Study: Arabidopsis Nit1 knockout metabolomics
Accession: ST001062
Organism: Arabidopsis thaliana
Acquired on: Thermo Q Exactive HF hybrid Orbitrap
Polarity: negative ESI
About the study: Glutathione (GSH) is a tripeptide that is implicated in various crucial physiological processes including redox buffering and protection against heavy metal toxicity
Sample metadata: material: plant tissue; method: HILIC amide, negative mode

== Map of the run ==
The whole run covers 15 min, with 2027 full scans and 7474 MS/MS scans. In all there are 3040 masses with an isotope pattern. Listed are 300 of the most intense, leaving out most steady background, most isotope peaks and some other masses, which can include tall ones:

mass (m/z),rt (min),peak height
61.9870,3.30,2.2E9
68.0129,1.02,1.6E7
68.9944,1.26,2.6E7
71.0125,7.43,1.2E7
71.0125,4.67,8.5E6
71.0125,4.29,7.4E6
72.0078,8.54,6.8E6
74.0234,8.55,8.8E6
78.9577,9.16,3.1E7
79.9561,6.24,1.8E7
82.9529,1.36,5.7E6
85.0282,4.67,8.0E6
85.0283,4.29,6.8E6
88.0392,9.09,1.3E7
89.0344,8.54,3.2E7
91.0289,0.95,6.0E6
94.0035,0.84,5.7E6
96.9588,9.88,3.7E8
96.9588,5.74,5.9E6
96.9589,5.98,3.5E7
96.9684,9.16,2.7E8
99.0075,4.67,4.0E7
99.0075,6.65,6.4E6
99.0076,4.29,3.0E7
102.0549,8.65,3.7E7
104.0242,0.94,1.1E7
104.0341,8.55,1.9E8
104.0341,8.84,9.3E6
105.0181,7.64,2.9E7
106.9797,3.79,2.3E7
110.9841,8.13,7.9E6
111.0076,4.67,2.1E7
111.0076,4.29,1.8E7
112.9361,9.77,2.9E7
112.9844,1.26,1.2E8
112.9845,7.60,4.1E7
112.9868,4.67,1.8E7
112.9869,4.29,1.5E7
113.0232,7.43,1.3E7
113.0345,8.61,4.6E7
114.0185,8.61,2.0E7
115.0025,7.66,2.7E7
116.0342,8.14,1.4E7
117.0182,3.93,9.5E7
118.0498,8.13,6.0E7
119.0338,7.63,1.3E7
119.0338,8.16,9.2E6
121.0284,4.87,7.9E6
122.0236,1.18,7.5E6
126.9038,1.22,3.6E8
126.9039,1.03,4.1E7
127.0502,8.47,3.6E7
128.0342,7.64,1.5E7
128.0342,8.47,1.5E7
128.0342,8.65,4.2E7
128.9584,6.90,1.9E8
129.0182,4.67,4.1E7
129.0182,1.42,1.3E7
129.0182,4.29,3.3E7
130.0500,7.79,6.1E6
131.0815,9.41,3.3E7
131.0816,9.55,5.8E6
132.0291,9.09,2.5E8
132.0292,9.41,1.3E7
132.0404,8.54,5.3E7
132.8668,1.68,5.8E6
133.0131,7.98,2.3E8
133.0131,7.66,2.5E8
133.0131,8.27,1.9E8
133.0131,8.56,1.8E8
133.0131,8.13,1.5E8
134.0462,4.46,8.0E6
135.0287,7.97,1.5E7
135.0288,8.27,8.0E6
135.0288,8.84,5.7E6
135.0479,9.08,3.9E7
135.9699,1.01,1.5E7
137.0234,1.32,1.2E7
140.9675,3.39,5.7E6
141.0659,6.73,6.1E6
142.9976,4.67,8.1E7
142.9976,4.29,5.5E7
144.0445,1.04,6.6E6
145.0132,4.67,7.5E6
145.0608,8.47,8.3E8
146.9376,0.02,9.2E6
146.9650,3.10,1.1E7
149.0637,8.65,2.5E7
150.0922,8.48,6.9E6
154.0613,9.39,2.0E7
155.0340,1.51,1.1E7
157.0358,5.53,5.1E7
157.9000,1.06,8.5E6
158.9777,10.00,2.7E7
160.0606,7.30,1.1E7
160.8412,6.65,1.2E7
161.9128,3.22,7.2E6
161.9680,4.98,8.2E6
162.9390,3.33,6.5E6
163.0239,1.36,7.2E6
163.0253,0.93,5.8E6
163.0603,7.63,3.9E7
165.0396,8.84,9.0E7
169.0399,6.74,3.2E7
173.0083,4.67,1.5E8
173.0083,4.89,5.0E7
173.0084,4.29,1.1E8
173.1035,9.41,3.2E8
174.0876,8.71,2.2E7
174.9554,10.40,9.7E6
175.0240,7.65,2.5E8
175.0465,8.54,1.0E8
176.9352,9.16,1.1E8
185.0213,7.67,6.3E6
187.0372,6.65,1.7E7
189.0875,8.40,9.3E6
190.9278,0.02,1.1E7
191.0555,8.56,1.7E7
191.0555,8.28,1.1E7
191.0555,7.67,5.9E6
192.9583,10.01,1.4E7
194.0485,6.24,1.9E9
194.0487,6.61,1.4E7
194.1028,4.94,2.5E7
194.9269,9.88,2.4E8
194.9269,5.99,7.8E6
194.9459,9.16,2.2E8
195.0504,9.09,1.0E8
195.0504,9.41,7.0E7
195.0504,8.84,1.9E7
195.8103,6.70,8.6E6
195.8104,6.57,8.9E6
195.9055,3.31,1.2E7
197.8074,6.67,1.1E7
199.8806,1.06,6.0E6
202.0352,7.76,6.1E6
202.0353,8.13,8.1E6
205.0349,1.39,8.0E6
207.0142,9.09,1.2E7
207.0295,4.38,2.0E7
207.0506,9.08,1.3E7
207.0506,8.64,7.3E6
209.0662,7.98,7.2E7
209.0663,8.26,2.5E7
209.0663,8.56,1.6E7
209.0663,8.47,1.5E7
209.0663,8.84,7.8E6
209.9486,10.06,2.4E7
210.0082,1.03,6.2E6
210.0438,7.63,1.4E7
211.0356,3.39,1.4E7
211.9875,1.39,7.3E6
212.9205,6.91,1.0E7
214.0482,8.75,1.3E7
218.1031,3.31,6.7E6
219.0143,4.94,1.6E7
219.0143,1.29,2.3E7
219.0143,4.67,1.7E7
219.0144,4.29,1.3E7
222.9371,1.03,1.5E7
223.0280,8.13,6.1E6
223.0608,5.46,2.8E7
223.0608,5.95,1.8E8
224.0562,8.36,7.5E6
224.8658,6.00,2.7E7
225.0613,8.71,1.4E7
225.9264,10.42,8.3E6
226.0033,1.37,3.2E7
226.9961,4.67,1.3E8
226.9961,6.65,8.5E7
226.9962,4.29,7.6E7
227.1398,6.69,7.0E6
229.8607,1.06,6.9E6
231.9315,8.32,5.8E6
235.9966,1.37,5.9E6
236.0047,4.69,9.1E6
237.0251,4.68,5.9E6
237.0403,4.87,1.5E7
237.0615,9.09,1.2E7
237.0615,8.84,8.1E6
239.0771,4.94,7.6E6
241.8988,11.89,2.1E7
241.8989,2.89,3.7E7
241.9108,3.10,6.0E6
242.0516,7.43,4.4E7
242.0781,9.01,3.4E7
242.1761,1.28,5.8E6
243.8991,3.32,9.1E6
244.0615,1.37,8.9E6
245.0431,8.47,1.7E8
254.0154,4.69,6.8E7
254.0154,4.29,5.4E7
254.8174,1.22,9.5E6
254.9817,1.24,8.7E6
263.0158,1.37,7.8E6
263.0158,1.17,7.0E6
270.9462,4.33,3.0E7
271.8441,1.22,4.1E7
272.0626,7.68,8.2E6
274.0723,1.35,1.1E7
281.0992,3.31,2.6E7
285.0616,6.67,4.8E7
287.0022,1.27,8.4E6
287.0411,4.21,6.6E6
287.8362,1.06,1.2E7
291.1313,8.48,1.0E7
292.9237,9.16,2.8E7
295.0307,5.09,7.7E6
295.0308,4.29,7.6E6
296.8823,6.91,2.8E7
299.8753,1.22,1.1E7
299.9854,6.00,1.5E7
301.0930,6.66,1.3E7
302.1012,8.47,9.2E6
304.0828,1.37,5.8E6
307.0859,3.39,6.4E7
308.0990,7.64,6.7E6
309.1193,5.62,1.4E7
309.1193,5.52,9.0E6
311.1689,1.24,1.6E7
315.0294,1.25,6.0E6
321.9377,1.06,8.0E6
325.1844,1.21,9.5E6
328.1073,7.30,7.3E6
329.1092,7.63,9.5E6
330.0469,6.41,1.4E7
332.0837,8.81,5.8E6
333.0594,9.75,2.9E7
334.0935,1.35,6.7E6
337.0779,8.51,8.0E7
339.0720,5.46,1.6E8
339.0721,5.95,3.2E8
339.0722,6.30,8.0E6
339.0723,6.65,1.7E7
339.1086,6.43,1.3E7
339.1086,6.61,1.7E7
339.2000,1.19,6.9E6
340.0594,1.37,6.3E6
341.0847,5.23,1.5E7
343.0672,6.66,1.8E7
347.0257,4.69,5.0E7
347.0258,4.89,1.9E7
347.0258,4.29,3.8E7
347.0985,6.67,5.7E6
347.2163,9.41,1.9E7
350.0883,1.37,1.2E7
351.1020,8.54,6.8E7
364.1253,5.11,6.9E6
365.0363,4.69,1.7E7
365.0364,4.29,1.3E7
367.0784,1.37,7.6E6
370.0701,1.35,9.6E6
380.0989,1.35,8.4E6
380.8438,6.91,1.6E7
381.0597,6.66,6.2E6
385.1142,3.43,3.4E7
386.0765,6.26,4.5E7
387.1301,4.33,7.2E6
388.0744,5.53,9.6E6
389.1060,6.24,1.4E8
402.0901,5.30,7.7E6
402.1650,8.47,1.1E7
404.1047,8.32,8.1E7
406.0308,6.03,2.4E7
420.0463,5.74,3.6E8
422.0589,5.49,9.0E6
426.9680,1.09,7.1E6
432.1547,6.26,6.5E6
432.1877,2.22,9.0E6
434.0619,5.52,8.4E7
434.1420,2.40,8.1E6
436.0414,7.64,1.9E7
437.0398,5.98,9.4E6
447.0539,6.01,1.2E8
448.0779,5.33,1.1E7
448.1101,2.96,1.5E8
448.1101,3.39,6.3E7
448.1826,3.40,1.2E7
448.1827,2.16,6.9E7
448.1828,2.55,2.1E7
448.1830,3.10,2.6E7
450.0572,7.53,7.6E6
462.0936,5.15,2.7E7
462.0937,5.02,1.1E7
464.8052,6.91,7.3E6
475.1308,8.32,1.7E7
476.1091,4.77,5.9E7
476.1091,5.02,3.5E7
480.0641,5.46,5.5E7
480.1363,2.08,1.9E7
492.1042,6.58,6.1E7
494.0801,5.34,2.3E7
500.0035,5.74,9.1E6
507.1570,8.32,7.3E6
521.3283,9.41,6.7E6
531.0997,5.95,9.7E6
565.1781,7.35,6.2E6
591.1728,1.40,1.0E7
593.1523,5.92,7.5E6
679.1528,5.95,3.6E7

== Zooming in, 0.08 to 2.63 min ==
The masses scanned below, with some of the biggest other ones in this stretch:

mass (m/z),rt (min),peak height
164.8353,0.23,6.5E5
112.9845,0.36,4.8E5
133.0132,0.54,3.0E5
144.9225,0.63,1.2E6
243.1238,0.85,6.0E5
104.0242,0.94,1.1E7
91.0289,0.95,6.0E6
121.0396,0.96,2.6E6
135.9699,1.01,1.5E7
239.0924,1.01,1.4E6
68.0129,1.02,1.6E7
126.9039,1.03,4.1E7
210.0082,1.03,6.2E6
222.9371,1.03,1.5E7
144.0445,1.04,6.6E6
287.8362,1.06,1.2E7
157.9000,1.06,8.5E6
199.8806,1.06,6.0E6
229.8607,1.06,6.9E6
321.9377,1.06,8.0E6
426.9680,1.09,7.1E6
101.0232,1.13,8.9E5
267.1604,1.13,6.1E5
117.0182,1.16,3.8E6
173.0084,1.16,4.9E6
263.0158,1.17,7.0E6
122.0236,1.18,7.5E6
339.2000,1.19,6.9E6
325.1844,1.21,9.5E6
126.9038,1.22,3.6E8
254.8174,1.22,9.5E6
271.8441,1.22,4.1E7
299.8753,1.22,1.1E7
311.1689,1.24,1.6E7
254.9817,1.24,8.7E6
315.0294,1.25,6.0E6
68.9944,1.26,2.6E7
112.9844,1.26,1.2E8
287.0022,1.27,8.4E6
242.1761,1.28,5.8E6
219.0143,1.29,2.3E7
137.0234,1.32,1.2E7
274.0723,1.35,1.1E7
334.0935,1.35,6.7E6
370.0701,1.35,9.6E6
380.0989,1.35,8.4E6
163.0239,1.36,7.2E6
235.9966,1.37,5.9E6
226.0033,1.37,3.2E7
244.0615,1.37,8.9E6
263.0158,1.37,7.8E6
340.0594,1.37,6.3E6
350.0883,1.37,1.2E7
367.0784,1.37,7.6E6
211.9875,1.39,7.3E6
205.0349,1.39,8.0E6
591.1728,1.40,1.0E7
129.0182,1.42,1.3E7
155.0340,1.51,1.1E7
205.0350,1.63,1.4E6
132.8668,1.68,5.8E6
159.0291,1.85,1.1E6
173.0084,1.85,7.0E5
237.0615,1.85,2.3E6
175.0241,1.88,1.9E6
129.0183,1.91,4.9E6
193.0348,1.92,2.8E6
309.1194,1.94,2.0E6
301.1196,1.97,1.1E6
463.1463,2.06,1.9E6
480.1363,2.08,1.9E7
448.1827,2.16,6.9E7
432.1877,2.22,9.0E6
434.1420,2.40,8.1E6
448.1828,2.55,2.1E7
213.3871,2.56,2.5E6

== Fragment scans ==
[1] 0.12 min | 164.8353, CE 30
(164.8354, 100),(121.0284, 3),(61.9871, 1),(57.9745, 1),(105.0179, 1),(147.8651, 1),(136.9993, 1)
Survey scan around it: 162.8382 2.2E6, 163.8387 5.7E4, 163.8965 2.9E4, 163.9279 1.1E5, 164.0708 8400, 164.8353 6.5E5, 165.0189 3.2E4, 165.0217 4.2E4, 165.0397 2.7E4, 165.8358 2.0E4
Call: Reads as inorganic or metal-containing ion. A better scan would help confirm this.

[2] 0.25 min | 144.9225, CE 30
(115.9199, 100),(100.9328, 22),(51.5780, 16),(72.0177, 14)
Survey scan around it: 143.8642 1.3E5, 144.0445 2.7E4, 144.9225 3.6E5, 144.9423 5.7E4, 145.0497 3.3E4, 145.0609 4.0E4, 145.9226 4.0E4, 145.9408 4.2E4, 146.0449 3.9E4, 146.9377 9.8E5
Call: Reads as inorganic or metal-containing ion. A better scan would help confirm this.

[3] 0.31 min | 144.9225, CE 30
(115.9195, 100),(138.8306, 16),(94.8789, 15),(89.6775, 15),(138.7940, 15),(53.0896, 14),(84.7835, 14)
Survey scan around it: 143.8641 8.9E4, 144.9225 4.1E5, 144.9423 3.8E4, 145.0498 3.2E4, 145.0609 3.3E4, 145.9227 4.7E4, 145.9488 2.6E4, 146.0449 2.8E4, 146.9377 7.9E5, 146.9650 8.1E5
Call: Reads as inorganic or metal-containing ion. A better scan would help confirm this.

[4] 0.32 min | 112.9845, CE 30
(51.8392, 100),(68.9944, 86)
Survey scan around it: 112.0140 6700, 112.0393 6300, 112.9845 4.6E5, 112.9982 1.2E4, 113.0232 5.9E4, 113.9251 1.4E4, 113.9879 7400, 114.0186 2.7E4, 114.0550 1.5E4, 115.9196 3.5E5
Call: Composition C2F3O2-; not identified further. A better scan would help confirm this. Much of the strong signal is not assigned to this ion.

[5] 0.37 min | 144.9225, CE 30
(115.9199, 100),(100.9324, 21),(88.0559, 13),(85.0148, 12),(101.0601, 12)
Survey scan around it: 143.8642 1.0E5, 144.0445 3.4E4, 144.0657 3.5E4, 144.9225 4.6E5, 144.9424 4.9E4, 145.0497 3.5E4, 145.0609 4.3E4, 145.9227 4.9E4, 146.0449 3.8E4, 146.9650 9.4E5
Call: Reads as inorganic or metal-containing ion. A better scan would help confirm this.

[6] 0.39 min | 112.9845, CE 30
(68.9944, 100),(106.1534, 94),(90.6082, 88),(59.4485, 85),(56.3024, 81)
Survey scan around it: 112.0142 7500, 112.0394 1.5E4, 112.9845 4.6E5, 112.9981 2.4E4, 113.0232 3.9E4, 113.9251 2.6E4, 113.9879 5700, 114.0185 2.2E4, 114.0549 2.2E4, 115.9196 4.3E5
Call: Composition C2F3O2-; not identified further. A better scan would help confirm this. Much of the strong signal is not assigned to this ion.

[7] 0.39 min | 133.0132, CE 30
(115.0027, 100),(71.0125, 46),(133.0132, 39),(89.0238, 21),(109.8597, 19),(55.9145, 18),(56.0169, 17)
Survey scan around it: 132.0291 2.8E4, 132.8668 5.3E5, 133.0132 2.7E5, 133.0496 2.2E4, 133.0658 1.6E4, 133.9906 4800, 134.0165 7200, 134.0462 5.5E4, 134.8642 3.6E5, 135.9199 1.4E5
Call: Composition C4H5O5-; not identified further.
Peak assignments: 133.0132: C4H5O5- (precursor); 115.0027: C4H3O4- (loss of H2O); 89.0238: C3H5O3- (loss of CO2); 71.0125: C3H3O2- (loss of CH2O3)

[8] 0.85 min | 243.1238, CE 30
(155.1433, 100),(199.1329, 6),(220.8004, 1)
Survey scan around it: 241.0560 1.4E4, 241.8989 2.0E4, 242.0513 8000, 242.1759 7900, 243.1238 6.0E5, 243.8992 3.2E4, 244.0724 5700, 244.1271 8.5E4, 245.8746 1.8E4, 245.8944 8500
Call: Composition C12H19O5-; not identified further.
Peak assignments: 199.1329: C11H19O3- (loss of CO2); 155.1433: C10H19O- (loss of C2O4)

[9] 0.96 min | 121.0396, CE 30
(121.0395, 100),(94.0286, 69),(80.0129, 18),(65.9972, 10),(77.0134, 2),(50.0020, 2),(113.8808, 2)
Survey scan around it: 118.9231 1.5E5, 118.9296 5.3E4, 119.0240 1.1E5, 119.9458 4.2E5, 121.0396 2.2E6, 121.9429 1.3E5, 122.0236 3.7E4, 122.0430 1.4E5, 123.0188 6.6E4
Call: C6H5N2O-; most likely C6H6N2O as [M-H]-. No structure assigned.
Peak assignments: 121.0395: C6H5N2O- (precursor); 94.0286: C5H4NO- (loss of HCN); 80.0129: C4H2NO- (loss of C2H3N); 65.9972: C3NO- (loss of C3H5N)

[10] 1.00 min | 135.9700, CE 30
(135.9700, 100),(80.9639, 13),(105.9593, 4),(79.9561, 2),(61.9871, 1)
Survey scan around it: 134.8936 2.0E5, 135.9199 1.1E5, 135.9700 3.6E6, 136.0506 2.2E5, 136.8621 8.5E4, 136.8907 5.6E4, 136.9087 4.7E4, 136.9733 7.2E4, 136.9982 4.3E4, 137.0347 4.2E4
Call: C2H2NO4S-; most likely C2H3NO4S as [M-H]-. No structure assigned.
Chance of each structure for C2H3NO4S [M-H]-: isocyanatomethanesulfonic acid, O=C=NCS(=O)(=O)O 19%; O=C1COS(=O)(=O)N1 (in silico) 5%; none of these 76%
Peak assignments: 135.9700: C2H2NO4S- (precursor); 105.9593: CNO3S- (loss of CH2O); 80.9639: HO3S- (loss of C2HNO)

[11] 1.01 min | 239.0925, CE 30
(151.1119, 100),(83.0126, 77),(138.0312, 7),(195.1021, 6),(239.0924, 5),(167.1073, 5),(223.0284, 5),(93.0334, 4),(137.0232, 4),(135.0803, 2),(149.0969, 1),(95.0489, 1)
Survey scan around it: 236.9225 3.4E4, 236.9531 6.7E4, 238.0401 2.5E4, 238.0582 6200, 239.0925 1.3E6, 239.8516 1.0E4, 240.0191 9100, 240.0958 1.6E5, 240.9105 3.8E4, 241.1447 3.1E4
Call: C12H15O5-; most likely C12H16O5 as [M-H]-. No structure assigned.
Peak assignments: 239.0924: C12H15O5- (precursor); 195.1021: C11H15O3- (loss of CO2); 167.1073: C10H15O2- (loss of C2O3); 151.1119: C10H15O- (loss of C2O4); 83.0126: C4H3O2- (loss of C8H12O3)

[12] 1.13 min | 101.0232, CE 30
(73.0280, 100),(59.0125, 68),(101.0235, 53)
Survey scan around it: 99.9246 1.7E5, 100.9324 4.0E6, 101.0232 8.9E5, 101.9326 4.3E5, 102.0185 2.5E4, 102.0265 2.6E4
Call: Composition C4H5O3-; not identified further.
Peak assignments: 101.0235: C4H5O3- (precursor); 73.0280: C3H5O2- (loss of CO); 59.0125: C2H3O2- (loss of C2H2O)

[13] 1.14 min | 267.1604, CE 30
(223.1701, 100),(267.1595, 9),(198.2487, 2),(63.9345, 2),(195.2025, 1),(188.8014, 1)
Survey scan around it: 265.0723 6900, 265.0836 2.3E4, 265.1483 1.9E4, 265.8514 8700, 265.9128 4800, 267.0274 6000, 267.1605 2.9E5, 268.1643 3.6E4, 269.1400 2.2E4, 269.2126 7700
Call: Tentative formulas, best first: C15H23O4- 0.77. Top candidate: [M-H]- of C15H24O4. Losses from the precursor: CO2 to 223.1701.

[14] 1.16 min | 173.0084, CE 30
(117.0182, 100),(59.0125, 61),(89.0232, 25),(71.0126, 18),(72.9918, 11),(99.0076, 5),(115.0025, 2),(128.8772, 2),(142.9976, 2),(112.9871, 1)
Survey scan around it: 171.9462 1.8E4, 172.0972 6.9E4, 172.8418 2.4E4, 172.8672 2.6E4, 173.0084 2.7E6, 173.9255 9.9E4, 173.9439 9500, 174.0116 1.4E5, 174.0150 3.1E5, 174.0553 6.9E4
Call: Ion formula probably C6H5O6-. Another ion of the same compound would help confirm this.
Peak assignments: 117.0182: C4H5O4- (loss of C2O2); 99.0076: C4H3O3- (loss of C2H2O3); 89.0232: C3H5O3- (loss of C3O3); 72.9918: C2HO3- (loss of C4H4O3); 71.0126: C3H3O2- (loss of C3H2O4); 59.0125: C2H3O2- (loss of C4H2O4)

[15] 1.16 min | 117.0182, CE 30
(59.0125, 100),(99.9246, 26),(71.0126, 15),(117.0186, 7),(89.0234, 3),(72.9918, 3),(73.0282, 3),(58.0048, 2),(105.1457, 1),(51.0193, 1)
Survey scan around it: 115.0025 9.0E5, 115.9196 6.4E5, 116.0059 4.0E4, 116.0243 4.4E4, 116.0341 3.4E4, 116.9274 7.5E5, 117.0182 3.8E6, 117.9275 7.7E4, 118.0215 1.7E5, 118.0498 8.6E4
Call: Composition C4H5O4-; not identified further.
Peak assignments: 117.0186: C4H5O4- (precursor); 71.0126: C3H3O2- (loss of CH2O2); 59.0125: C2H3O2- (loss of C2H2O2)

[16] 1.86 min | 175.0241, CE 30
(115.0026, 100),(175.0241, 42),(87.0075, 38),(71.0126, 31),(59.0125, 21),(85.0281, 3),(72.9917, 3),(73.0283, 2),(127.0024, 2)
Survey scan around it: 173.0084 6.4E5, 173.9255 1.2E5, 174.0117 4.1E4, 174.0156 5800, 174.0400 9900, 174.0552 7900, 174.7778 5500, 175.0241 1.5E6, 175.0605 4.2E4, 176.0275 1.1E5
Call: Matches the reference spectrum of Ascorbic acid. Formula C6H8O6, ion [M-H]-, structure O=C1OC(C(O)CO)C(O)=C1O. Could also be OCC(O)c1oc(O)c(O)c1O. Compound class: Organoheterocyclic compounds > Dihydrofurans.
Peak assignments: 175.0241: C6H7O6- (precursor); 127.0024: C5H3O4- (loss of CH4O2); 115.0026: C4H3O4- (loss of C2H4O2); 87.0075: C3H3O3- (loss of C3H4O3); 85.0281: C4H5O2- (loss of C2H2O4); 73.0283: C3H5O2- (loss of C3H2O4); 72.9917: C2HO3- (loss of C4H6O3); 71.0126: C3H3O2- (loss of C3H4O4); 59.0125: C2H3O2- (loss of C4H4O4)

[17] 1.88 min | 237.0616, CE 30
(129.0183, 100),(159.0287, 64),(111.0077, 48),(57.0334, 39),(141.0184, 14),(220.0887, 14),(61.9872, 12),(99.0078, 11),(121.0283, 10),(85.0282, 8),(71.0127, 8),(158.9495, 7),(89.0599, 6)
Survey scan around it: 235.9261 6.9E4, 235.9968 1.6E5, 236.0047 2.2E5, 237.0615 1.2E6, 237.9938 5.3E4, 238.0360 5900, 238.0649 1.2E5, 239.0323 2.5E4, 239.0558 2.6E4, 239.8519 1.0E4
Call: Composition C8H13O8-; not identified further.
Peak assignments: 159.0287: C6H7O5- (loss of C2H6O3); 141.0184: C6H5O4-; 129.0183: C5H5O4- (loss of C3H8O4); 121.0283: C7H5O2-; 111.0077: C5H3O3-; 99.0078: C4H3O3- (loss of C4H10O5); 89.0599: C4H9O2- (loss of C4H4O6); 85.0282: C4H5O2- (loss of C4H8O6); 71.0127: C3H3O2- (loss of C5H10O6); 57.0334: C3H5O- (loss of C5H8O7)

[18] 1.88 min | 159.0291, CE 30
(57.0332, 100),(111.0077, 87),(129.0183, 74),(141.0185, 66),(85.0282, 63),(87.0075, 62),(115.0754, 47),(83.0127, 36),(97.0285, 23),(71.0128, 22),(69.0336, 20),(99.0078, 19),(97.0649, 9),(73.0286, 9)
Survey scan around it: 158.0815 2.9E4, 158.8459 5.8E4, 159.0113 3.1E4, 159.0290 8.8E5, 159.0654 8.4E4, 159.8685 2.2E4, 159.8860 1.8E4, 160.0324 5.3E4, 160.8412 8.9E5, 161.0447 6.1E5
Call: Ion formula probably C6H7O5-.
Peak assignments: 141.0185: C6H5O4- (loss of H2O); 129.0183: C5H5O4- (loss of CH2O); 111.0077: C5H3O3- (loss of CH4O2); 99.0078: C4H3O3- (loss of C2H4O2); 97.0285: C5H5O2- (loss of CH2O3); 87.0075: C3H3O3- (loss of C3H4O2); 85.0282: C4H5O2- (loss of C2H2O3); 83.0127: C4H3O2- (loss of C2H4O3); 73.0286: C3H5O2- (loss of C3H2O3); 71.0128: C3H3O2- (loss of C3H4O3); 69.0336: C4H5O- (loss of C2H2O4); 57.0332: C3H5O- (loss of C3H2O4)

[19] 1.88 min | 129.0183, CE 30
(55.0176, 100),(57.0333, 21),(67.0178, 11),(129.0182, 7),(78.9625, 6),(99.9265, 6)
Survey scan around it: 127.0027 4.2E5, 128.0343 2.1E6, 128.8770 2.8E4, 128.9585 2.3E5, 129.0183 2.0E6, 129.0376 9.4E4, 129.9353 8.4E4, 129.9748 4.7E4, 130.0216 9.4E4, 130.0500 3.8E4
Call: Composition C5H5O4-; not identified further.
Peak assignments: 129.0182: C5H5O4- (precursor); 67.0178: C4H3O- (loss of CH2O3); 57.0333: C3H5O- (loss of C2O3); 55.0176: C3H3O- (loss of C2H2O3)

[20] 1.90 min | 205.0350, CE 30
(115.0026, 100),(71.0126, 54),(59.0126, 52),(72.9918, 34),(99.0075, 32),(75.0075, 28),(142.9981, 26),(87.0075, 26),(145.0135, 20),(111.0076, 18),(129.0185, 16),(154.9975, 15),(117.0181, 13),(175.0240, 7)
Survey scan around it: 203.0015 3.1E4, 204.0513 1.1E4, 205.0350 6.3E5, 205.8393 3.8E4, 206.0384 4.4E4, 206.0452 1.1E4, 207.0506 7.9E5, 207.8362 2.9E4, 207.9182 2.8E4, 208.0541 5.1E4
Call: Composition C7H9O7-; not identified further.
Peak assignments: 175.0240: C6H7O6- (loss of CH2O); 145.0135: C5H5O5- (loss of C2H4O2); 142.9981: C5H3O5- (loss of C2H6O2); 129.0185: C5H5O4- (loss of C2H4O3); 117.0181: C4H5O4- (loss of C3H4O3); 115.0026: C4H3O4- (loss of C3H6O3); 111.0076: C5H3O3- (loss of C2H6O4); 99.0075: C4H3O3- (loss of C3H6O4); 87.0075: C3H3O3- (loss of C4H6O4); 75.0075: C2H3O3- (loss of C5H6O4); 72.9918: C2HO3- (loss of C5H8O4); 71.0126: C3H3O2- (loss of C4H6O5); 59.0126: C2H3O2- (loss of C5H6O5)

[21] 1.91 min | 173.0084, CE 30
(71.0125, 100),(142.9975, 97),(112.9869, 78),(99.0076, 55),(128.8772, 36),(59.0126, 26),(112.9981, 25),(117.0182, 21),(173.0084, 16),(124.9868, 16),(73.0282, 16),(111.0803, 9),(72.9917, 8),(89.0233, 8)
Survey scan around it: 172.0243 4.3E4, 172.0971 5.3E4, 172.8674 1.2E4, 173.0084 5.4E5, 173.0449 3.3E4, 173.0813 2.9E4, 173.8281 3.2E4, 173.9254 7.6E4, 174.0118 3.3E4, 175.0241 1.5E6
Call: Level 3: C6H6O6 | [M-H]- | Dehydroascorbic acid or isomer | O=C1OC(C(O)CO)C(=O)C1=O. Belongs to Organoheterocyclic compounds / Lactones.
Peak assignments: 173.0084: C6H5O6- (precursor); 142.9975: C5H3O5- (loss of CH2O); 112.9869: C4HO4- (loss of C2H4O2); 99.0076: C4H3O3- (loss of C2H2O3); 73.0282: C3H5O2- (loss of C3O4); 72.9917: C2HO3- (loss of C4H4O3); 71.0125: C3H3O2- (loss of C3H2O4); 59.0126: C2H3O2- (loss of C4H2O4)

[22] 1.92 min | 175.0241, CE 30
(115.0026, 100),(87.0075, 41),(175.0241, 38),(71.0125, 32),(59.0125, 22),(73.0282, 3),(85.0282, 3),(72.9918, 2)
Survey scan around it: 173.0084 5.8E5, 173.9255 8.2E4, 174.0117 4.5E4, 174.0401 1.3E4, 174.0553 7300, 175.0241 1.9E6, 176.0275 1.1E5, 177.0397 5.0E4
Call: Neutral formula C6H8O6 ([M-H]-); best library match Ascorbic acid, SMILES O=C1OC(C(O)CO)C(O)=C1O. Alternative with the same formula: OCC(O)c1oc(O)c(O)c1O. Compound class: Dihydrofurans.
Peak assignments: 175.0241: C6H7O6- (precursor); 115.0026: C4H3O4- (loss of C2H4O2); 87.0075: C3H3O3- (loss of C3H4O3); 85.0282: C4H5O2- (loss of C2H2O4); 73.0282: C3H5O2- (loss of C3H2O4); 72.9918: C2HO3- (loss of C4H6O3); 71.0125: C3H3O2- (loss of C3H4O4); 59.0125: C2H3O2- (loss of C4H4O4)

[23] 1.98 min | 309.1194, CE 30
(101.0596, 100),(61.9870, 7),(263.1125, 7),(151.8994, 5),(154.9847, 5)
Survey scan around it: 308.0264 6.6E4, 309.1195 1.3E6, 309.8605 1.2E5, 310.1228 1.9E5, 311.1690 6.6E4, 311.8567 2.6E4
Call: Composition C12H21O9-; not identified further.
Peak assignments: 263.1125: C11H19O7- (loss of CH2O2); 101.0596: C5H9O2-

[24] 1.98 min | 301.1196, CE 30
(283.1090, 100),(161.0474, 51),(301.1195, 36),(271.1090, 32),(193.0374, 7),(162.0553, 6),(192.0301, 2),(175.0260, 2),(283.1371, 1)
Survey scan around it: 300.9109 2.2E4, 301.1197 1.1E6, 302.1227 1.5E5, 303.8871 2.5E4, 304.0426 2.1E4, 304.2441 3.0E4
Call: Ion formula probably C16H17N2O4-.
Peak assignments: 301.1195: C16H17N2O4- (precursor); 283.1090: C16H15N2O3- (loss of H2O); 271.1090: C15H15N2O3- (loss of CH2O); 162.0553: C9H8NO2- (loss of C7H9NO2)

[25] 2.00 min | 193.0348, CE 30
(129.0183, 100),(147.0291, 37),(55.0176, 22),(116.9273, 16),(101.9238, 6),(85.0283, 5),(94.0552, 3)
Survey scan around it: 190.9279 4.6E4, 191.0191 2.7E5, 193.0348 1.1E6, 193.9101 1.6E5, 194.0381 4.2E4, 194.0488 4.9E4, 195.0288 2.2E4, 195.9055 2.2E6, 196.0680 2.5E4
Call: Composition C6H9O7-; not identified further.
Peak assignments: 147.0291: C5H7O5- (loss of CH2O2); 129.0183: C5H5O4- (loss of CH2O2 + H2O); 85.0283: C4H5O2- (loss of C2H4O5); 55.0176: C3H3O- (loss of C3H6O6)

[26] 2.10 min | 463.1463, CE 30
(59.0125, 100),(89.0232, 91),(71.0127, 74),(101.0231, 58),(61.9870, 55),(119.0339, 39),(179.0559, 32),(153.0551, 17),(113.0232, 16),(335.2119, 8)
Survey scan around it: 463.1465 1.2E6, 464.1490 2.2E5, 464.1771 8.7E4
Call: Composition C19H27O13-; not identified further.
Peak assignments: 179.0559: C6H11O6-; 153.0551: C8H9O3-; 119.0339: C4H7O4-; 113.0232: C5H5O3-; 101.0231: C4H5O3-; 89.0232: C3H5O3-; 71.0127: C3H3O2-; 59.0125: C2H3O2-

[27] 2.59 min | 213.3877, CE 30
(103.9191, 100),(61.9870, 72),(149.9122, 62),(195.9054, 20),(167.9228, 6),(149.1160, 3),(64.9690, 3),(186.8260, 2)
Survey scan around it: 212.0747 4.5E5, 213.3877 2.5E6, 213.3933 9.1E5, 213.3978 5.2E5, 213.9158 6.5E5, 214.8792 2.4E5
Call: Reads as inorganic or metal-containing ion.

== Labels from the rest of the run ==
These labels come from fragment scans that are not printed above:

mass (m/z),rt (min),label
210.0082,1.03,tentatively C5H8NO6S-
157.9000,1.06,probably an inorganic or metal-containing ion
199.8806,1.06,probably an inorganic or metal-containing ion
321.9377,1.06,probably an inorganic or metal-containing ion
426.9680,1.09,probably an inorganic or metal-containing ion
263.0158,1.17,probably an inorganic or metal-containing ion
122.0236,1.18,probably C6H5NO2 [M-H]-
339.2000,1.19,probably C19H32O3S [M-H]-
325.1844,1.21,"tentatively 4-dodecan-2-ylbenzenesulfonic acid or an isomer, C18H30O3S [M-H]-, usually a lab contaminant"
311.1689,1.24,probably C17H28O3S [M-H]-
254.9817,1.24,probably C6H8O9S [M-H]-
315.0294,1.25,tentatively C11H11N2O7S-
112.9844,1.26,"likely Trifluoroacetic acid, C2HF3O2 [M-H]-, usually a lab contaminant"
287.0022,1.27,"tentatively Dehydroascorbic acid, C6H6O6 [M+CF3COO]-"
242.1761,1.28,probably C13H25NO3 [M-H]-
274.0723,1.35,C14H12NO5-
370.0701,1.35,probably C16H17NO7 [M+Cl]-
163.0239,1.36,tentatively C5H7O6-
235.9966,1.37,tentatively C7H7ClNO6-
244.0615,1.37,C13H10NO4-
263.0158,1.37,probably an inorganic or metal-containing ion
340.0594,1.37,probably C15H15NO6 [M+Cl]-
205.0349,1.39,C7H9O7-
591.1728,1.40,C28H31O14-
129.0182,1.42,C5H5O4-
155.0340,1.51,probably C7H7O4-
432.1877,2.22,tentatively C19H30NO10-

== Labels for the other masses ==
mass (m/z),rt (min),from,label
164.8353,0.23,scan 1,probably an inorganic or metal-containing ion
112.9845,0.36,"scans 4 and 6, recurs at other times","probably C2F3O2- (the spectrum may be mixed) (perhaps background, or a peak's tail)"
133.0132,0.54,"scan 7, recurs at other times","C4H5O5- (perhaps background, or a peak's tail)"
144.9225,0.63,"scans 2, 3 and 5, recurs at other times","probably an inorganic or metal-containing ion (perhaps background, or a peak's tail)"
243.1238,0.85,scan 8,C12H19O5-
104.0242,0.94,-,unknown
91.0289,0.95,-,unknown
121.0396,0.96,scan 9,probably C6H6N2O [M-H]-
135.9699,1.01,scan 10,probably C2H3NO4S [M-H]-
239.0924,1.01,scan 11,probably C12H16O5 [M-H]-
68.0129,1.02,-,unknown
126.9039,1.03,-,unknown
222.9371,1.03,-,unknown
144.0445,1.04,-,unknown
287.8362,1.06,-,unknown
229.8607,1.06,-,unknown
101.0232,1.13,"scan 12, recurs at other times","C4H5O3- (perhaps background, or a peak's tail)"
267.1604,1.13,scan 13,unknown
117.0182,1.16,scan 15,C4H5O4-
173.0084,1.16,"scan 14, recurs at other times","tentatively C6H5O6- (perhaps background, or a peak's tail)"
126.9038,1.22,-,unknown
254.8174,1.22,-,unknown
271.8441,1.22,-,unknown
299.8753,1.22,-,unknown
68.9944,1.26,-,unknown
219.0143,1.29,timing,probably [M+HCOO]- of the molecule that gives 287.0022 (tentatively Dehydroascorbic acid)
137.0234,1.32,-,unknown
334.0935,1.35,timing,probably [M-H]- of the molecule that gives 370.0701 (C16H17NO7)
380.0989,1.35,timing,probably [M+HCOO]- of the molecule that gives 370.0701 (C16H17NO7)
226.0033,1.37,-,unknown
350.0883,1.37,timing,probably [M+HCOO]- of the molecule that gives 340.0594 (C15H15NO6)
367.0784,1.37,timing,probably [M+NO3]- of the molecule that gives 340.0594 (C15H15NO6)
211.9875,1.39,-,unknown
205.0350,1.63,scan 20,C7H9O7-
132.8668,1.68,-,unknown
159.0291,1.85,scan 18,tentatively C6H7O5-
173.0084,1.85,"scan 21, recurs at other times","tentatively Dehydroascorbic acid or an isomer, C6H6O6 [M-H]- (perhaps background, or a peak's tail)"
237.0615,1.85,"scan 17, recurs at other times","C8H13O8- (perhaps background, or a peak's tail)"
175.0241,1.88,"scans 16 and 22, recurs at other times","putatively Ascorbic acid or an isomer, C6H8O6 [M-H]- (perhaps background, or a peak's tail)"
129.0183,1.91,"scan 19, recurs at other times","C5H5O4- (perhaps background, or a peak's tail)"
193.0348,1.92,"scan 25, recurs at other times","C6H9O7- (perhaps background, or a peak's tail)"
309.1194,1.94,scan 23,C12H21O9-
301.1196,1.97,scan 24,tentatively C16H17N2O4-
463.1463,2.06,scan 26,C19H27O13-
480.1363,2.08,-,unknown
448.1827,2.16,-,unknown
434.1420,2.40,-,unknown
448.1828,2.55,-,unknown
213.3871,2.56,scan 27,probably an inorganic or metal-containing ion

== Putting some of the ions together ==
- At 1.27 min, 2 masses probably come from one molecule, tentatively Dehydroascorbic acid (C6H6O6): 287.0022 [M+CF3COO]- and 219.0143 [M+HCOO]-.
- At 1.35 min, 3 masses probably come from one molecule, C16H17NO7: 370.0701 [M+Cl]-, 334.0935 [M-H]- and 380.0989 [M+HCOO]-.
- At 1.37 min, 3 masses probably come from one molecule, C15H15NO6: 340.0594 [M+Cl]-, 350.0883 [M+HCOO]- and 367.0784 [M+NO3]-.